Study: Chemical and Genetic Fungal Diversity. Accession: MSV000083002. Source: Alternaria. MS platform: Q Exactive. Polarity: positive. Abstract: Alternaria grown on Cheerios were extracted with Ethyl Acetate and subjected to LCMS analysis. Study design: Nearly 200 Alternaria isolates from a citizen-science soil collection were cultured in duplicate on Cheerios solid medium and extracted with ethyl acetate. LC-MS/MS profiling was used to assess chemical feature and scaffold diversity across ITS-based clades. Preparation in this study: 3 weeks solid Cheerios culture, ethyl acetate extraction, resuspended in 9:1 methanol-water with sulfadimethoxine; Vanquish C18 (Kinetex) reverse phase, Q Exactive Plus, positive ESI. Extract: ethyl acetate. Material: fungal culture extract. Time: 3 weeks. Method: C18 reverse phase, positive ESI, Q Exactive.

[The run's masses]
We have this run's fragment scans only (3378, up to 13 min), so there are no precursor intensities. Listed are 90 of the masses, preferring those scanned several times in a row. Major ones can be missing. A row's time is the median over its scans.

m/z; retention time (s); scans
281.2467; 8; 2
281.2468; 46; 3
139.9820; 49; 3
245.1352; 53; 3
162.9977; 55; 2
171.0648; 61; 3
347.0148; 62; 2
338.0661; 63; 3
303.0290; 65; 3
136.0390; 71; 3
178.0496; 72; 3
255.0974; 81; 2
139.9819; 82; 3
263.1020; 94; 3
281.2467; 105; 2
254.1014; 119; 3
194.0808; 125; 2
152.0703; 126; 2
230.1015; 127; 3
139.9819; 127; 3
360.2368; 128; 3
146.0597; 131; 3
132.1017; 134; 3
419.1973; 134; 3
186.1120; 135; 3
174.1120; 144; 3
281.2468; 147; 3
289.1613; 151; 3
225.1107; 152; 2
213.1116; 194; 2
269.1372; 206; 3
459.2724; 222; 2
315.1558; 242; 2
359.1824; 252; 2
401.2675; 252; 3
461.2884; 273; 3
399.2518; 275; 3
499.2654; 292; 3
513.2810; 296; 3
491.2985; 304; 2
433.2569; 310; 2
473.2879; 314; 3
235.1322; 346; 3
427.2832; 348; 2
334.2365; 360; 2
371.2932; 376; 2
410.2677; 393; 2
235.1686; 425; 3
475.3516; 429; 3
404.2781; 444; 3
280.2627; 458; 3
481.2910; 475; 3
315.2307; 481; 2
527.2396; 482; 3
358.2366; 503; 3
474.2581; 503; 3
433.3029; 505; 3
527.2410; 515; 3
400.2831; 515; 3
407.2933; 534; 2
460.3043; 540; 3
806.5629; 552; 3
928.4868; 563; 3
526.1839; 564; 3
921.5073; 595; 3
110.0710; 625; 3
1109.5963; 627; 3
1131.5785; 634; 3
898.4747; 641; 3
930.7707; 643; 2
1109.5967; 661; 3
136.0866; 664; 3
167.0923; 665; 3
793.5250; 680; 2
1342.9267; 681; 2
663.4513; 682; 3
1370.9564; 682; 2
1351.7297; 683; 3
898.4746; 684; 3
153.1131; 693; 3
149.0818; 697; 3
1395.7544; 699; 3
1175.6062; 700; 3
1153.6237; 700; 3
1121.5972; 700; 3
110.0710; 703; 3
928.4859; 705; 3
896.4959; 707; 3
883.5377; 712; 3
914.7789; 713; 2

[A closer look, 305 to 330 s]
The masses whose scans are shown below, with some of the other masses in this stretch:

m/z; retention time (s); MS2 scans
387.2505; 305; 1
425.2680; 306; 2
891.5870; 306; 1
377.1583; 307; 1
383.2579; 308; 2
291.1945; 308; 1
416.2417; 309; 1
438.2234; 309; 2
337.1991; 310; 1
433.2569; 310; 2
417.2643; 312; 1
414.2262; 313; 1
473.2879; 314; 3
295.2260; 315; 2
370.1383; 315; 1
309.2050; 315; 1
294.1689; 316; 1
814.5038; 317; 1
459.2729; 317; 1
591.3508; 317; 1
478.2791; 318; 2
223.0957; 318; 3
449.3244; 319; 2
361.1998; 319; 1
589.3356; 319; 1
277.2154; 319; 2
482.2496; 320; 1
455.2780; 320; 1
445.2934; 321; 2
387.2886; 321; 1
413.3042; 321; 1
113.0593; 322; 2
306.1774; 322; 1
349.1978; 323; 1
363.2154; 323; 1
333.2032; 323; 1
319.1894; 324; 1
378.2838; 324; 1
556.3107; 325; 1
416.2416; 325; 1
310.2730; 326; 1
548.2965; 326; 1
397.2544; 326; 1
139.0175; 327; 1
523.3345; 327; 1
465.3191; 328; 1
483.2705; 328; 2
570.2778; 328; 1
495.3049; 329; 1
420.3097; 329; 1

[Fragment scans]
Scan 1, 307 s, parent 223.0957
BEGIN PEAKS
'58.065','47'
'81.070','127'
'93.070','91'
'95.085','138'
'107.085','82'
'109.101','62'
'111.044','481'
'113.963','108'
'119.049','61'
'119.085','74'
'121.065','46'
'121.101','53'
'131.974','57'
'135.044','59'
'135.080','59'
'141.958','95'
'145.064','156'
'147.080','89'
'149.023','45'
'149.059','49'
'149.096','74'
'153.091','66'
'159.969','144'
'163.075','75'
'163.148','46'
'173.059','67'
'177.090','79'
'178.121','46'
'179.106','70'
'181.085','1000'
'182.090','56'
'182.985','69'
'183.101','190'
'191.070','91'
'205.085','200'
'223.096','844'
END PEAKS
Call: The ion is C12H15O4+. (p = 1.00).
Peak formulas, by exact mass: m/z 81.070 C6H9+; m/z 93.070 C7H9+; m/z 95.085 C7H11+; m/z 107.085 C8H11+; m/z 109.101 C8H13+; m/z 111.044 C6H7O2+; m/z 119.049 C8H7O+; m/z 119.085 C9H11+; m/z 121.065 C8H9O+; m/z 135.044 C8H7O2+ loss of C4H8O2; m/z 135.080 C9H11O+ loss of C3H4O3; m/z 145.064 C10H9O+ loss of C2H6O3; m/z 147.080 C10H11O+ loss of C2H4O3; m/z 149.023 C8H5O3+ loss of C4H10O; m/z 149.059 C9H9O2+ loss of C3H6O2; m/z 149.096 C10H13O+ loss of C2H2O3; m/z 153.091 C9H13O2+ loss of C3H2O2; m/z 163.075 C10H11O2+ loss of C2H4O2; m/z 173.059 C11H9O2+; m/z 177.090 C11H13O2+ loss of CH2O2; m/z 179.106 C11H15O2+ loss of CO2; m/z 181.085 C10H13O3+ loss of C2H2O; m/z 191.070 C11H11O3+ loss of CH4O; m/z 205.085 C12H13O3+ loss of H2O; m/z 223.096 C12H15O4+ (precursor)

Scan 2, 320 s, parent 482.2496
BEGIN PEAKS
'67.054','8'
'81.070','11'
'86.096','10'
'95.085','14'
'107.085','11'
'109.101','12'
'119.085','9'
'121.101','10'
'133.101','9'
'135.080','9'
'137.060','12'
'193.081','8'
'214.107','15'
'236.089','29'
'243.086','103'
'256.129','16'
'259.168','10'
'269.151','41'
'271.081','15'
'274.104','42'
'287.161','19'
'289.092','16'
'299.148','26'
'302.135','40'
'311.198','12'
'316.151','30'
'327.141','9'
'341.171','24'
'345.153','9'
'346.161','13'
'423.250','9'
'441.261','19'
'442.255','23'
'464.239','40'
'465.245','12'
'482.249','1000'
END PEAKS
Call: Precursor loses H2O to 464.239. Formula candidates: C21H41NO9P+ 0.61; C26H37NNaO6+ 0.30. Top candidate: [M+H]+ of C21H40NO9P. Assuming C21H41NO9P+: assigned product ions: 464.239 C21H39NO8P+, 423.250 C20H40O7P+, 346.161 C12H29NO8P+, 341.171 C14H30O7P+, 316.151 C11H27NO7P+, 311.198 C14H32O5P+, 302.135 C10H25NO7P+, 299.148 C15H23O6+, 287.161 C11H28O6P+, 274.104 C8H21NO7P+, 269.151 C11H26O5P+, 259.168 C17H23O2+, 243.086 C11H15O6+, 214.107 C10H16NO4+, 137.060 C8H9O2+, 135.080 C9H11O+, 133.101 C10H13+, 119.085 C9H11+, 109.101 C8H13+, 107.085 C8H11+, 95.085 C7H11+, 86.096 C5H12N+, 81.070 C6H9+, 67.054 C5H7+.

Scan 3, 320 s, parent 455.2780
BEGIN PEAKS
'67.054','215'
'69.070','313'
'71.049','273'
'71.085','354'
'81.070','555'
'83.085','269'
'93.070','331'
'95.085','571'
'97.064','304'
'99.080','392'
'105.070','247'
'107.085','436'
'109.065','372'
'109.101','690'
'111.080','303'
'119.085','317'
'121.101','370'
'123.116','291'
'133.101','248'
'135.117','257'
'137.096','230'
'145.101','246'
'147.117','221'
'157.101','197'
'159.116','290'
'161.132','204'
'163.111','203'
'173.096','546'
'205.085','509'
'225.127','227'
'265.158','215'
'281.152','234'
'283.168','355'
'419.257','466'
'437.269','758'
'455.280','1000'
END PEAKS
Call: The ion is C28H39O5+. (p = 1.00).
Peak formulas, by exact mass: m/z 67.054 C5H7+; m/z 69.070 C5H9+; m/z 71.049 C4H7O+; m/z 71.085 C5H11+; m/z 81.070 C6H9+; m/z 83.085 C6H11+; m/z 93.070 C7H9+; m/z 95.085 C7H11+; m/z 97.064 C6H9O+; m/z 99.080 C6H11O+; m/z 105.070 C8H9+; m/z 107.085 C8H11+; m/z 109.065 C7H9O+; m/z 109.101 C8H13+; m/z 111.080 C7H11O+; m/z 119.085 C9H11+; m/z 123.116 C9H15+; m/z 133.101 C10H13+; m/z 135.117 C10H15+; m/z 137.096 C9H13O+; m/z 145.101 C11H13+; m/z 147.117 C11H15+; m/z 157.101 C12H13+; m/z 159.116 C12H15+; m/z 161.132 C12H17+; m/z 163.111 C11H15O+; m/z 173.096 C12H13O+; m/z 205.085 C12H13O3+; m/z 225.127 C16H17O+; m/z 265.158 C19H21O+; m/z 281.152 C19H21O2+; m/z 283.168 C19H23O2+; m/z 419.257 C28H35O3+ loss of 2 H2O; m/z 455.280 C28H39O5+ (precursor)

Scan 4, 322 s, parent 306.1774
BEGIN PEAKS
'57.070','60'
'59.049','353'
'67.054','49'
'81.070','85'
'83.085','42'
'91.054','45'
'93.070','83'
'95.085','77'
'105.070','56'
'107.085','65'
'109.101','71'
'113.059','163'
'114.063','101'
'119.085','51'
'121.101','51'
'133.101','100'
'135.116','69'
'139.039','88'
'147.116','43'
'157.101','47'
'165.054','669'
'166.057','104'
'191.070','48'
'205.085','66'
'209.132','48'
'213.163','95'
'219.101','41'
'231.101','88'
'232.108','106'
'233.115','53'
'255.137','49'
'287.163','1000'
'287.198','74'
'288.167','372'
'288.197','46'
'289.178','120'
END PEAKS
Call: Best ion formula, uncertain: C18H25O4+. The selected precursor is its M+1 isotope peak. (p = 0.72)

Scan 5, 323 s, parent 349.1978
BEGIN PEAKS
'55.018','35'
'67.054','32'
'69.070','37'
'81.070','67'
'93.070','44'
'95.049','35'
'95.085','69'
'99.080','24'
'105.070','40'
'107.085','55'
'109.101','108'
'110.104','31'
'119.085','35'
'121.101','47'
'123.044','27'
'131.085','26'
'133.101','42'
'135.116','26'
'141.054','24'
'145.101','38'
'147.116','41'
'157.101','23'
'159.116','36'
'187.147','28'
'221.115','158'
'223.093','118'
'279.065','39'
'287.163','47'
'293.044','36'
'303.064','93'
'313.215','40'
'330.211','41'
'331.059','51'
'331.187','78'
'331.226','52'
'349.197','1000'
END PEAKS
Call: Best ion formula, uncertain: C18H30NaO5+. (p = 0.86).
Peak formulas, by exact mass: m/z 55.018 C3H3O+; m/z 67.054 C5H7+; m/z 69.070 C5H9+; m/z 81.070 C6H9+; m/z 93.070 C7H9+; m/z 95.049 C6H7O+; m/z 95.085 C7H11+; m/z 99.080 C6H11O+; m/z 105.070 C8H9+; m/z 107.085 C8H11+; m/z 109.101 C8H13+; m/z 119.085 C9H11+; m/z 123.044 C7H7O2+; m/z 131.085 C10H11+; m/z 133.101 C10H13+; m/z 135.116 C10H15+; m/z 141.054 C7H9O3+; m/z 145.101 C11H13+; m/z 147.116 C11H15+; m/z 157.101 C12H13+; m/z 159.116 C12H15+; m/z 187.147 C14H19+; m/z 221.115 C11H18NaO3+; m/z 223.093 C10H16NaO4+; m/z 331.187 C18H28NaO4+ loss of H2O; m/z 349.197 C18H30NaO5+ (precursor)

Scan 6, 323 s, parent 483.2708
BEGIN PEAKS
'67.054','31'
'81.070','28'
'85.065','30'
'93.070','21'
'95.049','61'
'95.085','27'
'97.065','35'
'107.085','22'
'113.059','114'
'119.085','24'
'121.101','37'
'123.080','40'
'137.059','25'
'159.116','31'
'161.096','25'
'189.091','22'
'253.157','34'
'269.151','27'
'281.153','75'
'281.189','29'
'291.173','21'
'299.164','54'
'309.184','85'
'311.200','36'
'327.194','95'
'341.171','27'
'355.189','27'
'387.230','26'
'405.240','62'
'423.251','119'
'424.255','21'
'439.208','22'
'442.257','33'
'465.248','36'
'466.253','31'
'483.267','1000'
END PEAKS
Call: Precursor loses C2H4O2 to 423.251. By mass alone: 159.116 C12H15+, 137.059 C8H9O2+, 123.080 C8H11O+, 119.085 C9H11+, 113.059 C6H9O2+, 107.085 C8H11+, 97.065 C6H9O+, 95.085 C7H11+, 95.049 C6H7O+, 93.070 C7H9+, 85.065 C5H9O+, 81.070 C6H9+, 67.054 C5H7+. Formula candidates: C27H40NaO6+ 0.08.

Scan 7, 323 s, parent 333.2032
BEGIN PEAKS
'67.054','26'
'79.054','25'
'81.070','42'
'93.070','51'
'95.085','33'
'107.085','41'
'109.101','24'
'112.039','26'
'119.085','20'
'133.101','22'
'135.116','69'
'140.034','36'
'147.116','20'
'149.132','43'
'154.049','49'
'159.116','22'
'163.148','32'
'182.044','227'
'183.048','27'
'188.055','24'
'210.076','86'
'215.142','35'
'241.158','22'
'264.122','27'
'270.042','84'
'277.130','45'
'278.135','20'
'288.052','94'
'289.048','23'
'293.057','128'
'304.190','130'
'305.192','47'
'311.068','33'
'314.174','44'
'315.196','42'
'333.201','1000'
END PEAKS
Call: The ion is C18H30NaO4+. A better scan would help confirm this.

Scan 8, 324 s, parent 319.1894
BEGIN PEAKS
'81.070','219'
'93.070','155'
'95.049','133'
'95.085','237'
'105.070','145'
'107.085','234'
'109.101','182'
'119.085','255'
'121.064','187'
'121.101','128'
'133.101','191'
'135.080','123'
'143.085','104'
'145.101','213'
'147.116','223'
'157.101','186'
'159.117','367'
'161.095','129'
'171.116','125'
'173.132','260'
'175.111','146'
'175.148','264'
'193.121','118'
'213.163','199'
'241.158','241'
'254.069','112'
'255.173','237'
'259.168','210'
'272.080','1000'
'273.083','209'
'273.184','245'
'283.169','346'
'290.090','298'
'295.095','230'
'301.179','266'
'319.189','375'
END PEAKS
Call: The ion is C19H27O4+. (p = 0.99).
Peak formulas, by exact mass: m/z 81.070 C6H9+; m/z 93.070 C7H9+; m/z 95.049 C6H7O+; m/z 95.085 C7H11+; m/z 105.070 C8H9+; m/z 107.085 C8H11+; m/z 109.101 C8H13+; m/z 119.085 C9H11+; m/z 121.064 C8H9O+; m/z 133.101 C10H13+; m/z 135.080 C9H11O+; m/z 143.085 C11H11+; m/z 145.101 C11H13+; m/z 147.116 C11H15+; m/z 157.101 C12H13+; m/z 159.117 C12H15+; m/z 161.095 C11H13O+; m/z 171.116 C13H15+; m/z 173.132 C13H17+; m/z 175.111 C12H15O+; m/z 175.148 C13H19+; m/z 193.121 C12H17O2+; m/z 213.163 C16H21+; m/z 241.158 C17H21O+ loss of C2H6O3; m/z 255.173 C18H23O+ loss of CH2O2 + H2O; m/z 259.168 C17H23O2+ loss of C2H4O2; m/z 273.184 C18H25O2+ loss of CH2O2; m/z 283.169 C19H23O2+ loss of 2 H2O; m/z 301.179 C19H25O3+ loss of H2O; m/z 319.189 C19H27O4+ (precursor)

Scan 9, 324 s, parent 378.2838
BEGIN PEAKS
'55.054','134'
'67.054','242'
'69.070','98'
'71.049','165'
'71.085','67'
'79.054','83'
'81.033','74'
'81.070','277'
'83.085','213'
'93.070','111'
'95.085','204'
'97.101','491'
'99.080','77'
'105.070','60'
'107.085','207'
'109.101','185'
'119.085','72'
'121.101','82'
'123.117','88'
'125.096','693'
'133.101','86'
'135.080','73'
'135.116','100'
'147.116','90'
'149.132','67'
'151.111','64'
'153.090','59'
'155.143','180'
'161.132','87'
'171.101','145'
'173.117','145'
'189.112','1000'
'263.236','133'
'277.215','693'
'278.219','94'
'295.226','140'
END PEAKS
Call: Ion C19H40NO6+, likely [M+NH4]+ of C19H36O6; structure open. (p = 0.88).
Peak formulas, by exact mass: m/z 55.054 C4H7+; m/z 67.054 C5H7+; m/z 69.070 C5H9+; m/z 71.049 C4H7O+; m/z 71.085 C5H11+; m/z 79.054 C6H7+; m/z 81.033 C5H5O+; m/z 81.070 C6H9+; m/z 83.085 C6H11+; m/z 93.070 C7H9+; m/z 95.085 C7H11+; m/z 97.101 C7H13+; m/z 99.080 C6H11O+; m/z 105.070 C8H9+; m/z 107.085 C8H11+; m/z 109.101 C8H13+; m/z 119.085 C9H11+; m/z 123.117 C9H15+; m/z 125.096 C8H13O+; m/z 133.101 C10H13+; m/z 135.080 C9H11O+; m/z 135.116 C10H15+; m/z 147.116 C11H15+; m/z 149.132 C11H17+; m/z 151.111 C10H15O+; m/z 153.090 C9H13O2+; m/z 155.143 C10H19O+; m/z 161.132 C12H17+; m/z 171.101 C9H15O3+; m/z 173.117 C9H17O3+; m/z 189.112 C9H17O4+; m/z 263.236 C18H31O+; m/z 277.215 C18H29O2+; m/z 295.226 C18H31O3+

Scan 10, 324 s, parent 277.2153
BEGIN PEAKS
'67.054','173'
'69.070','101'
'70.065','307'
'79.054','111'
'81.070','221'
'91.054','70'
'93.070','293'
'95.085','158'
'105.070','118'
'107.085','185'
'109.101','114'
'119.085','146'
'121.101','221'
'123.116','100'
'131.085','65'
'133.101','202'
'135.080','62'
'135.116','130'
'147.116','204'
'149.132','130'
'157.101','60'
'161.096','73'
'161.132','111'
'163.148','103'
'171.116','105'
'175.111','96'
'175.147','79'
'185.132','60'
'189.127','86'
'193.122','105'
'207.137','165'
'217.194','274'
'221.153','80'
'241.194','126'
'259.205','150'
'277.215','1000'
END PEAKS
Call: Precursor loses H2O to 259.205, 2 H2O to 241.194, C4H8 to 221.153, C2H4O2 to 217.194. By mass alone: 163.148 C12H19+, 161.132 C12H17+, 149.132 C11H17+, 147.116 C11H15+, 135.116 C10H15+, 135.080 C9H11O+, 133.101 C10H13+, 131.085 C10H11+, 123.116 C9H15+, 119.085 C9H11+, 109.101 C8H13+, 107.085 C8H11+, 105.070 C8H9+, 95.085 C7H11+, 93.070 C7H9+, 91.054 C7H7+, 81.070 C6H9+, 79.054 C6H7+, 70.065 C4H8N+, 69.070 C5H9+, 67.054 C5H7+.

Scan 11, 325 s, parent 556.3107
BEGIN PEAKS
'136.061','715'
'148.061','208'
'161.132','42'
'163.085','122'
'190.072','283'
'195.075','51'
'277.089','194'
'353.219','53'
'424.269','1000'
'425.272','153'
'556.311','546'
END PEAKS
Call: Precursor loses C5H8O4 to 424.269. By mass alone: 148.061 C6H6N5+, 136.061 C5H6N5+.

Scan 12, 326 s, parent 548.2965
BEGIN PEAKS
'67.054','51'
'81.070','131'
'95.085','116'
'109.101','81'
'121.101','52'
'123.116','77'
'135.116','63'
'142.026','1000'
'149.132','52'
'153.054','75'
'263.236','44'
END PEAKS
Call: Tentatively AKML D, CC1CCCC=CCCCCCCCCC(O)C(O)C2OC2C(OP(=O)(O)OCCN)CC=CC(=O)O1 (C26H46NO9P, [M+H]+). (p = 0.67).
Peak formulas, by exact mass: m/z 67.054 C5H7+; m/z 81.070 C6H9+; m/z 95.085 C7H11+; m/z 109.101 C8H13+; m/z 123.116 C9H15+; m/z 135.116 C10H15+; m/z 142.026 C2H9NO4P+; m/z 149.132 C11H17+; m/z 153.054 C8H9O3+; m/z 263.236 C18H31O+
Structure candidates for C26H46NO9P [M+H]+, most likely first: AKML D, CC1CCCC=CCCCCCCCCC(O)C(O)C2OC2C(OP(=O)(O)OCCN)CC=CC(=O)O1, p=67%; something else, p=33%

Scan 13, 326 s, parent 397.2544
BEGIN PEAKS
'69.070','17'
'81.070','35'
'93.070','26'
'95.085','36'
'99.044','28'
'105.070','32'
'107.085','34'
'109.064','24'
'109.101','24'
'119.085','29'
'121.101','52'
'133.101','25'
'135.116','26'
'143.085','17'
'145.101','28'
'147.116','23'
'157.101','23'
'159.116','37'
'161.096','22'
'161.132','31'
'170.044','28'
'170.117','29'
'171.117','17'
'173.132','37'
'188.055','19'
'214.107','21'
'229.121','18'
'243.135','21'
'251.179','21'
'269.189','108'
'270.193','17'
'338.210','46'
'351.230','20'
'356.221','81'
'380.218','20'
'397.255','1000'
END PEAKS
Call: Ion C20H38NaO6+, likely [M+Na]+ of C20H38O6; structure open. This ion alone may not settle the call. (p = 0.81).
Peak formulas, by exact mass: m/z 69.070 C5H9+; m/z 81.070 C6H9+; m/z 93.070 C7H9+; m/z 95.085 C7H11+; m/z 99.044 C5H7O2+; m/z 105.070 C8H9+; m/z 107.085 C8H11+; m/z 109.064 C7H9O+; m/z 109.101 C8H13+; m/z 119.085 C9H11+; m/z 133.101 C10H13+; m/z 135.116 C10H15+; m/z 143.085 C11H11+; m/z 145.101 C11H13+; m/z 147.116 C11H15+; m/z 157.101 C12H13+; m/z 159.116 C12H15+; m/z 161.096 C11H13O+; m/z 161.132 C12H17+; m/z 171.117 C13H15+; m/z 173.132 C13H17+; m/z 269.189 C19H25O+; m/z 397.255 C20H38NaO6+ (precursor)

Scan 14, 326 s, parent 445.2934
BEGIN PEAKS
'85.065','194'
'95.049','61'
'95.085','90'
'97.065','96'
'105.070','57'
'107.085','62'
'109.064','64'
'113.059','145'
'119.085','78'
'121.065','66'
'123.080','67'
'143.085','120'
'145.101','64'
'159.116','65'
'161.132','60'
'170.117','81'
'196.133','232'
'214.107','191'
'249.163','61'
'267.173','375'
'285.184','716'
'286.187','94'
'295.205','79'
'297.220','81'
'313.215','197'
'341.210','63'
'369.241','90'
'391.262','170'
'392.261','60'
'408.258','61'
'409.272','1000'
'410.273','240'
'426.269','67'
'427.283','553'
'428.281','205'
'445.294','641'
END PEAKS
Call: Ion C27H41O5+, likely [M+H]+ of C27H40O5; structure open. (p = 0.79). Likely class: Steroids and steroid derivatives.
Peak formulas, by exact mass: m/z 85.065 C5H9O+; m/z 95.049 C6H7O+; m/z 95.085 C7H11+; m/z 97.065 C6H9O+; m/z 105.070 C8H9+; m/z 107.085 C8H11+; m/z 109.064 C7H9O+; m/z 113.059 C6H9O2+; m/z 119.085 C9H11+; m/z 121.065 C8H9O+; m/z 123.080 C8H11O+; m/z 143.085 C11H11+; m/z 145.101 C11H13+; m/z 159.116 C12H15+; m/z 161.132 C12H17+; m/z 267.173 C19H23O+; m/z 285.184 C19H25O2+; m/z 295.205 C21H27O+; m/z 297.220 C21H29O+; m/z 313.215 C21H29O2+; m/z 341.210 C22H29O3+; m/z 369.241 C24H33O3+ loss of C3H8O2; m/z 391.262 C27H35O2+ loss of 3 H2O; m/z 409.272 C27H37O3+ loss of 2 H2O; m/z 427.283 C27H39O4+ loss of H2O; m/z 445.294 C27H41O5+ (precursor)

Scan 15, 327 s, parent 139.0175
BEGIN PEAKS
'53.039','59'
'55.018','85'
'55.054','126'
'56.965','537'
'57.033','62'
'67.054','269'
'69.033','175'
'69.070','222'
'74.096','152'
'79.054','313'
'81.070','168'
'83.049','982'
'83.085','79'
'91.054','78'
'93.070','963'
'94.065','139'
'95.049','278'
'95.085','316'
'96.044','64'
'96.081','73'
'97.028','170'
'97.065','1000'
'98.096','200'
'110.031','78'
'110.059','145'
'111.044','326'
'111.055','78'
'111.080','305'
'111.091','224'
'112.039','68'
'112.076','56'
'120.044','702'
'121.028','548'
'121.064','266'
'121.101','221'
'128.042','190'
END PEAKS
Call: Reads as calcium adduct ion (CaC4H7N2O+). A better scan would help confirm this. (p = 0.77)

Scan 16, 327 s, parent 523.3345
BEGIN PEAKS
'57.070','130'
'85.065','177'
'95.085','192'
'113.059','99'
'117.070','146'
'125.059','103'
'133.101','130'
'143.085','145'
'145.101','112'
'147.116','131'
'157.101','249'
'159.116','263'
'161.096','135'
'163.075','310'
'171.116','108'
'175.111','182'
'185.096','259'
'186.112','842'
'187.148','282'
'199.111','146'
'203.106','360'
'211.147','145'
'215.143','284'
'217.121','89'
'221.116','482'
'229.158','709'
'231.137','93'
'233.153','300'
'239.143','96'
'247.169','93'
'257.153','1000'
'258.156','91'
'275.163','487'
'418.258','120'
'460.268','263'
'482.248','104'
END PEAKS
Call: Ion C28H47N2O7+, likely [M+NH4]+ of C28H43NO7; structure open. (p = 0.83).
Peak formulas, by exact mass: m/z 57.070 C4H9+; m/z 85.065 C5H9O+; m/z 95.085 C7H11+; m/z 113.059 C6H9O2+; m/z 117.070 C9H9+; m/z 125.059 C7H9O2+; m/z 133.101 C10H13+; m/z 143.085 C11H11+; m/z 145.101 C11H13+; m/z 147.116 C11H15+; m/z 157.101 C12H13+; m/z 159.116 C12H15+; m/z 161.096 C11H13O+; m/z 163.075 C10H11O2+; m/z 171.116 C13H15+; m/z 175.111 C12H15O+; m/z 185.096 C13H13O+; m/z 186.112 C9H16NO3+; m/z 187.148 C14H19+; m/z 199.111 C14H15O+; m/z 203.106 C13H15O2+; m/z 211.147 C16H19+; m/z 215.143 C15H19O+; m/z 217.121 C14H17O2+; m/z 221.116 C13H17O3+; m/z 229.158 C16H21O+; m/z 231.137 C15H19O2+; m/z 233.153 C15H21O2+; m/z 239.143 C17H19O+; m/z 247.169 C16H23O2+; m/z 257.153 C17H21O2+; m/z 275.163 C17H23O3+; m/z 418.258 C24H36NO5+; m/z 460.268 C26H38NO6+

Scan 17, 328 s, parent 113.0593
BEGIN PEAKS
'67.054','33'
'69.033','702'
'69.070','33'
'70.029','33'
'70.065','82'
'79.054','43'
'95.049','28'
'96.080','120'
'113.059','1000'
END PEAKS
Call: By mass alone: 79.054 C6H7+, 69.033 C4H5O+.

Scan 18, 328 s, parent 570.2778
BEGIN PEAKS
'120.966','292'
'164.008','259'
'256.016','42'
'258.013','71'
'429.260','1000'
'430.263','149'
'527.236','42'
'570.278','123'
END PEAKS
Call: Elutes with scan 12, and together they fit one molecule, C26H46NO9P, as [M+H]+ there and [M+Na]+ here. Likely AKML D, CC1CCCC=CCCCCCCCCC(O)C(O)C2OC2C(OP(=O)(O)OCCN)CC=CC(=O)O1 (C26H46NO9P, [M+Na]+). (p = 0.72).
Peak formulas, by exact mass: m/z 164.008 C2H8NNaO4P+; m/z 258.013 C7H10NNaO6P+; m/z 429.260 C24H38NaO5+; m/z 527.236 C24H41NaO9P+ loss of C2H5N; m/z 570.278 C26H46NNaO9P+ (precursor)
Structure candidates for C26H46NO9P [M+Na]+, most likely first: AKML D, CC1CCCC=CCCCCCCCCC(O)C(O)C2OC2C(OP(=O)(O)OCCN)CC=CC(=O)O1, p=72%; something else, p=28%

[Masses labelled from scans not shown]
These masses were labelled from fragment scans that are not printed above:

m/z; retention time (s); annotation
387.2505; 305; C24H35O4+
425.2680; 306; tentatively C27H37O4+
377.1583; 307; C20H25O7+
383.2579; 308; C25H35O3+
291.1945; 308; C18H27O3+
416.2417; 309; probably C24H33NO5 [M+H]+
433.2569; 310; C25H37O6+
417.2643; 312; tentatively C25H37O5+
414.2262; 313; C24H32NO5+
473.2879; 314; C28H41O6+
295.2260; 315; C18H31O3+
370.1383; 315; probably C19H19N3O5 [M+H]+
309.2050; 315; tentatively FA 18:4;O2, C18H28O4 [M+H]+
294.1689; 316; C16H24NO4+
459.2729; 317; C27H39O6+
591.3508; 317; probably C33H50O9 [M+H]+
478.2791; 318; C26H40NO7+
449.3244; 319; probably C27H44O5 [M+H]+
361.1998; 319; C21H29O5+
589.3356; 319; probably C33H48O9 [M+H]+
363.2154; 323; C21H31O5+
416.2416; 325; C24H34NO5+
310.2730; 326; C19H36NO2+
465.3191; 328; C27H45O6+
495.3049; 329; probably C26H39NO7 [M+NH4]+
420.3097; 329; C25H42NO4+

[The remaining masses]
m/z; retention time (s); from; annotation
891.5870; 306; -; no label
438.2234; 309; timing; probably [M+Na]+ of the molecule that gives 416.2417 (C24H33NO5)
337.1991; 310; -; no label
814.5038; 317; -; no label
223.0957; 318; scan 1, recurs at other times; C12H15O4+ (perhaps background, or a peak's tail)
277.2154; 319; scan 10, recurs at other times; no label (perhaps background, or a peak's tail)
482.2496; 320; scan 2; no label
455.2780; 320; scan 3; C28H39O5+
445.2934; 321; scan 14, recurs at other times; probably C27H40O5 [M+H]+ (perhaps background, or a peak's tail)
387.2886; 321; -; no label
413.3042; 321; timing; probably [M+H-2H2O]+ of the molecule that gives 449.3244 (C27H44O5)
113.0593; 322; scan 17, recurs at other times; no label (perhaps background, or a peak's tail)
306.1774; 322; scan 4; perhaps an isotope peak of C18H25O4+
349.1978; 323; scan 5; tentatively C18H30NaO5+
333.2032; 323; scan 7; probably C18H30NaO4+
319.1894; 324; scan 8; C19H27O4+
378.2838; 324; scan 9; probably C19H36O6 [M+NH4]+
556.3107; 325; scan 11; no label
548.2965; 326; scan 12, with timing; probably [M+H]+ of the molecule that gives 570.2778 (likely AKML D)
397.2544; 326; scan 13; probably C20H38O6 [M+Na]+
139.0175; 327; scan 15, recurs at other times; probably a calcium adduct ion (perhaps background, or a peak's tail)
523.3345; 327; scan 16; probably C28H43NO7 [M+NH4]+
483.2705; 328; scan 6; no label
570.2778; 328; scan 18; likely AKML D, C26H46NO9P [M+Na]+

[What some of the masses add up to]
- At 309 s, 2 masses probably come from one molecule, C24H33NO5: 416.2417 [M+H]+ and 438.2234 [M+Na]+.
- At 319 s, 2 masses probably come from one molecule, C27H44O5: 449.3244 [M+H]+ and 413.3042 [M+H-2H2O]+.
- At 328 s, 2 masses probably come from one molecule, likely AKML D (C26H46NO9P): 570.2778 [M+Na]+ and 548.2965 [M+H]+.